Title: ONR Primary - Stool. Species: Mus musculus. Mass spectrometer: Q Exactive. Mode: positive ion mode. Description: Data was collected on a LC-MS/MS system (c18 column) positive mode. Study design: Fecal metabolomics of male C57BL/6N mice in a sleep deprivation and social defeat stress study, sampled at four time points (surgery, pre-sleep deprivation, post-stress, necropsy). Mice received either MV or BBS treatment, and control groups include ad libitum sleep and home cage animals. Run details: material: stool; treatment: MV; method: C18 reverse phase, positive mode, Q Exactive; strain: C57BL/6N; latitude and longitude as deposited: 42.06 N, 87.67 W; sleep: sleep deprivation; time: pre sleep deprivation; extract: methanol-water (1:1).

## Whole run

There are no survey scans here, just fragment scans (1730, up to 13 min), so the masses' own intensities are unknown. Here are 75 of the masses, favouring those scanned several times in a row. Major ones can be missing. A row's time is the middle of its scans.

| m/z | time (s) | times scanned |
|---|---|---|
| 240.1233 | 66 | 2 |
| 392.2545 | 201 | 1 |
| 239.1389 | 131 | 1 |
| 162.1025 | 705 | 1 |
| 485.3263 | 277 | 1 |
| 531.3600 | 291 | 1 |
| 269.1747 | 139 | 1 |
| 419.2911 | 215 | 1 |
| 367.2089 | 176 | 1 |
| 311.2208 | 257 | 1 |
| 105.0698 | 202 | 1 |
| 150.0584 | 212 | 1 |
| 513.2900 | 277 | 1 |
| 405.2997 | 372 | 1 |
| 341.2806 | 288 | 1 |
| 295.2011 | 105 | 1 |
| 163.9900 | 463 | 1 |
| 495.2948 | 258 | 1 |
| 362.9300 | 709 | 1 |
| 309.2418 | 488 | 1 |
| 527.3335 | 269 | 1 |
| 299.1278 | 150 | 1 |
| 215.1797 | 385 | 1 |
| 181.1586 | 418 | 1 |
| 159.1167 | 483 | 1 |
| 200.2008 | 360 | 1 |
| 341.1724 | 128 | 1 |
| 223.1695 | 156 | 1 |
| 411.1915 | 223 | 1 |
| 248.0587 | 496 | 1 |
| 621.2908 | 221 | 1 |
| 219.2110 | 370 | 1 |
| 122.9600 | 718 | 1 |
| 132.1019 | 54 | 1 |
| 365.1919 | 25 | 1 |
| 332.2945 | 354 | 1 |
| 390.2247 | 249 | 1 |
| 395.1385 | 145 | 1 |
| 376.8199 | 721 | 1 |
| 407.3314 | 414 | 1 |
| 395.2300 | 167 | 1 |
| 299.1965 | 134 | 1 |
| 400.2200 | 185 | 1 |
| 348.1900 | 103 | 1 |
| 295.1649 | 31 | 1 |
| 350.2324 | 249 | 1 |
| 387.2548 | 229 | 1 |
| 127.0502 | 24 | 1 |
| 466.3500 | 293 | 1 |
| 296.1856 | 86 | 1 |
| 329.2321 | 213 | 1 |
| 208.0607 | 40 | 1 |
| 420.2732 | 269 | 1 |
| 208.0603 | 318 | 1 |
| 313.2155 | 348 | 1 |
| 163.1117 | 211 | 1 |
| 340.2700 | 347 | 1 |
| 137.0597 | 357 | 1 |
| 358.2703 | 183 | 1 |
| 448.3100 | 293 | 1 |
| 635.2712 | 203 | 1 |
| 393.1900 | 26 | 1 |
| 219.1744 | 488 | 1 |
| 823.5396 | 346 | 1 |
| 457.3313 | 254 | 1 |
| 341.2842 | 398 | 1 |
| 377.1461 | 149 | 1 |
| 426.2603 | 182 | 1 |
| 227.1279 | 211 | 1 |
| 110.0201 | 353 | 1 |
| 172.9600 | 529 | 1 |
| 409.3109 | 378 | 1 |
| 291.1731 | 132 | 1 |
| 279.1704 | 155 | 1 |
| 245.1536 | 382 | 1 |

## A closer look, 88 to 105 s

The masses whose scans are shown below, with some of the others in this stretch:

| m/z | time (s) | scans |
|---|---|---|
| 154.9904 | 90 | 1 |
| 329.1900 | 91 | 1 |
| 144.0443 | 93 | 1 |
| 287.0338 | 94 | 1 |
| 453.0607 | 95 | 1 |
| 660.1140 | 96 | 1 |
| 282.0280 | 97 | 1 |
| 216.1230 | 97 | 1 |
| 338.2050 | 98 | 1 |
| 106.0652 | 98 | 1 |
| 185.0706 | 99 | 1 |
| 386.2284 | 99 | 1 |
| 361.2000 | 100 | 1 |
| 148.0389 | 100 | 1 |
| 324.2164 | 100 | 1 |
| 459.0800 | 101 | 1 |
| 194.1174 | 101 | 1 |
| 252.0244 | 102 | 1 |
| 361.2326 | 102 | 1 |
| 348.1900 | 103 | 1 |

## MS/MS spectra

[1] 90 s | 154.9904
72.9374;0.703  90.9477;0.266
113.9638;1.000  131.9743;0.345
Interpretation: Likely inorganic or metal-containing ion. Estimated probability 0.80.

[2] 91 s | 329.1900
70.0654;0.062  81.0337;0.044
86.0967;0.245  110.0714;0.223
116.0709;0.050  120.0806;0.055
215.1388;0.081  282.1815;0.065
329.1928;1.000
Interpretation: Small ions: 120.0806 C8H10N+, 116.0709 C5H10NO2+, 110.0714 C5H8N3+, 86.0967 C5H12N+, 81.0337 C5H5O+, 70.0654 C4H8N+. Possible markers: 120.0806 (phenylalanine immonium), 110.0714 (histidine immonium), 86.0967 (leucine or isoleucine immonium).

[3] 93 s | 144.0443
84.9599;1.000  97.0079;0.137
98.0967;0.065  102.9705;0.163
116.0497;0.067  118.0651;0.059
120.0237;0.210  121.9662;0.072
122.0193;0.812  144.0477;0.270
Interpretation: Best ion formula, uncertain: C9H6NO+. This scan alone may not settle the call. Some main peaks are unassigned, so the spectrum may be mixed.

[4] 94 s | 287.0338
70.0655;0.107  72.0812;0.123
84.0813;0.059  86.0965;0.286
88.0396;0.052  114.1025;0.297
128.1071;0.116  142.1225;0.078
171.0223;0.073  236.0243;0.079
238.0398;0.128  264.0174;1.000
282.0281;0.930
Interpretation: Small ions: 88.0396 C3H6NO2+, 86.0965 C5H12N+, 84.0813 C5H10N+, 72.0812 C4H10N+, 70.0655 C4H8N+. Possible markers: 86.0965 (leucine or isoleucine immonium).

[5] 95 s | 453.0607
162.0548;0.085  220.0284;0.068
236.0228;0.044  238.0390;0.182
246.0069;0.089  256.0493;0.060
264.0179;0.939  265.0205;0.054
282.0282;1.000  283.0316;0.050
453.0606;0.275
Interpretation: Formula candidates: C18H17N2O10S+ 0.13.

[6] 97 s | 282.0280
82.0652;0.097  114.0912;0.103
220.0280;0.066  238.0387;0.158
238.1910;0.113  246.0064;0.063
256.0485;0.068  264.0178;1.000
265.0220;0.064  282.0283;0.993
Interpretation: Precursor loses H2O to 264.0178, CO2 to 238.0387. Formula candidates: C8H12NO8S+ 0.86. Top candidate: [M+H]+ of C8H11NO8S. Under C8H12NO8S+: peaks explained: 264.0178 C8H10NO7S+, 246.0064 C8H8NO6S+, 238.0387 C7H12NO6S+, 220.0280 C7H10NO5S+, 114.0912 C6H12NO+, 82.0652 C5H8N+.

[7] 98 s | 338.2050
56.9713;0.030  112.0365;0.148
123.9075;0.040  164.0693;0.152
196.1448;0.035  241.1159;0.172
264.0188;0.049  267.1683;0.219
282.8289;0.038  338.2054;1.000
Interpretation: Best ion formula, uncertain: C15H29N3NaO4+. Estimated probability 0.71.
Fragment ions: 112.0365 C3H7NNaO2+; 164.0693 C7H11NNaO2+; 196.1448 C10H18N3O+; 241.1159 C9H18N2NaO4+; 267.1683 C12H24N2NaO3+; 338.2054 precursor
Structure candidates for C15H29N3O4 [M+Na]+, most likely first: Ala-Leu-Leu, CC(C)CC(NC(=O)C(CC(C)C)NC(=O)C(C)N)C(=O)O: 5%; CCNC(=O)OC1CC(C)(C)N(OC(=O)NCC)C(C)(C)C1: 3%; COC(=O)C(NC(=O)C(CC(C)C)NC(=O)C(C)N)C(C)C (in silico): 3%; other: 89%

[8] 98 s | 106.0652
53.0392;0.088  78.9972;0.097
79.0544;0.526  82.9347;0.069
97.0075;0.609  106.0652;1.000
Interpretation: Best ion formula, uncertain: C7H8N+.

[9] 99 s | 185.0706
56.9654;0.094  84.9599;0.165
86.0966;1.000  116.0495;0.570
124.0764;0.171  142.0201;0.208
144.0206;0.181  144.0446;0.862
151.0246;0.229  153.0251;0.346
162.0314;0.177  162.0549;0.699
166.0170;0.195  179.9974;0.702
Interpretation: Best ion formula, uncertain: C11H9N2O+. Another ion of the same compound would help confirm this. Some main peaks are unassigned, so the spectrum may be mixed.

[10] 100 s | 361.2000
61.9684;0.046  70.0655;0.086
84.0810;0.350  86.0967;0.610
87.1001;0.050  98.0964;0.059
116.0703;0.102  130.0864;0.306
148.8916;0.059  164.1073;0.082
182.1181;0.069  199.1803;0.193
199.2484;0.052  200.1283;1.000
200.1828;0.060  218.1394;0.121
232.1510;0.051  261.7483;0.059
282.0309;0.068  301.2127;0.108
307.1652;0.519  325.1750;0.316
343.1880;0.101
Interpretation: Small ions: 164.1073 C10H14NO+, 130.0864 C6H12NO2+, 116.0703 C5H10NO2+, 98.0964 C6H12N+, 86.0967 C5H12N+, 84.0810 C5H10N+, 70.0655 C4H8N+. Possible markers: 86.0967 (leucine or isoleucine immonium), 84.0810 (lysine or pipecolate immonium).

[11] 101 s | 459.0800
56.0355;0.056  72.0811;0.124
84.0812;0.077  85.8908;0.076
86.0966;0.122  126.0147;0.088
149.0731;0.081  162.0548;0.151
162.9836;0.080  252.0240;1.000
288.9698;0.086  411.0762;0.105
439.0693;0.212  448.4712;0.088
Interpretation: Precursor loses CH4S to 411.0762. Small ions: 86.0966 C5H12N+, 84.0812 C5H10N+, 72.0811 C4H10N+.

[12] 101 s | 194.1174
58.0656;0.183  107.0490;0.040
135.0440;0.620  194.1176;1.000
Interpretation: Ion C11H16NO2+, likely [M]+ of C11H16NO2; structure open. Estimated probability 0.88.
Fragment ions: 58.0656 C3H8N+; 107.0490 C7H7O+; 135.0440 C8H7O2+; 194.1176 precursor
Structure candidates for C11H16NO2 [M]+, most likely first: (4-carboxyphenyl)methyl-trimethylazanium, C[N+](C)(C)Cc1ccc(C(=O)O)cc1: 50%; (3-carboxyphenyl)methyl-trimethylazanium, C[N+](C)(C)Cc1cccc(C(=O)O)c1: 6%; other: 44%

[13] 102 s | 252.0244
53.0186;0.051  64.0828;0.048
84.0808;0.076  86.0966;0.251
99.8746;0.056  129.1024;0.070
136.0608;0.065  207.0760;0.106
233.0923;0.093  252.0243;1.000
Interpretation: No annotation.

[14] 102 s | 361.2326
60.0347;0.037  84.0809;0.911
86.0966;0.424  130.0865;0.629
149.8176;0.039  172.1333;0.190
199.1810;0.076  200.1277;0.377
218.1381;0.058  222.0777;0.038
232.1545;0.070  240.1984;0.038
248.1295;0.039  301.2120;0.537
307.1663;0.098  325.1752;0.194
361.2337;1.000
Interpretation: Ion C17H33N2O6+, likely [M+H]+ of C17H32N2O6; structure open. Estimated probability 0.82.
Fragment ions: 84.0809 C5H10N+; 86.0966 C5H12N+; 130.0865 C6H12NO2+; 172.1333 C9H18NO2+; 199.1810 C11H23N2O+; 200.1277 C10H18NO3+; 218.1381 C10H20NO4+; 232.1545 C11H22NO4+; 248.1295 C14H18NO3+; 301.2120 C15H29N2O4+; 361.2337 precursor

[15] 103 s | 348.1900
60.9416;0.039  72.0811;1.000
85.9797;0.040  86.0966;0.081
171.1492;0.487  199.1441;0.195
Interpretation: Small ions: 86.0966 C5H12N+, 72.0811 C4H10N+.

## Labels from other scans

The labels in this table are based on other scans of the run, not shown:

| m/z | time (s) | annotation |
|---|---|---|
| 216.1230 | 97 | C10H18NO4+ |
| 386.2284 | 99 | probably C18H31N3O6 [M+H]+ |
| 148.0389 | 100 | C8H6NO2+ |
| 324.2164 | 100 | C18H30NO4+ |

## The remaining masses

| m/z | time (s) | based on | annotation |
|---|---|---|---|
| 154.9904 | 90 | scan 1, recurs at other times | probably an inorganic or metal-containing ion (perhaps background, or a peak's tail) |
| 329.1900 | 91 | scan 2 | unknown |
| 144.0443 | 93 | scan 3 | tentatively C9H6NO+ (the spectrum may be mixed) |
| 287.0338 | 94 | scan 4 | unknown |
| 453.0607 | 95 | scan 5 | unknown |
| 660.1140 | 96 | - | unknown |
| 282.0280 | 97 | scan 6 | unknown |
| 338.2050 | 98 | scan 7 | tentatively C15H29N3NaO4+ |
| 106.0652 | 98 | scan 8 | tentatively C7H8N+ |
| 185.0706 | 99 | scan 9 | tentatively C11H9N2O+ (the spectrum may be mixed) |
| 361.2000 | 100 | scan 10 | unknown |
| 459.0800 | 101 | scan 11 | unknown |
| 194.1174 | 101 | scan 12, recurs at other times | probably C11H16NO2 [M]+ (perhaps background, or a peak's tail) |
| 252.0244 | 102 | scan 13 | unknown |
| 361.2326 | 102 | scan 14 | probably C17H32N2O6 [M+H]+ |
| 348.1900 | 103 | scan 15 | unknown |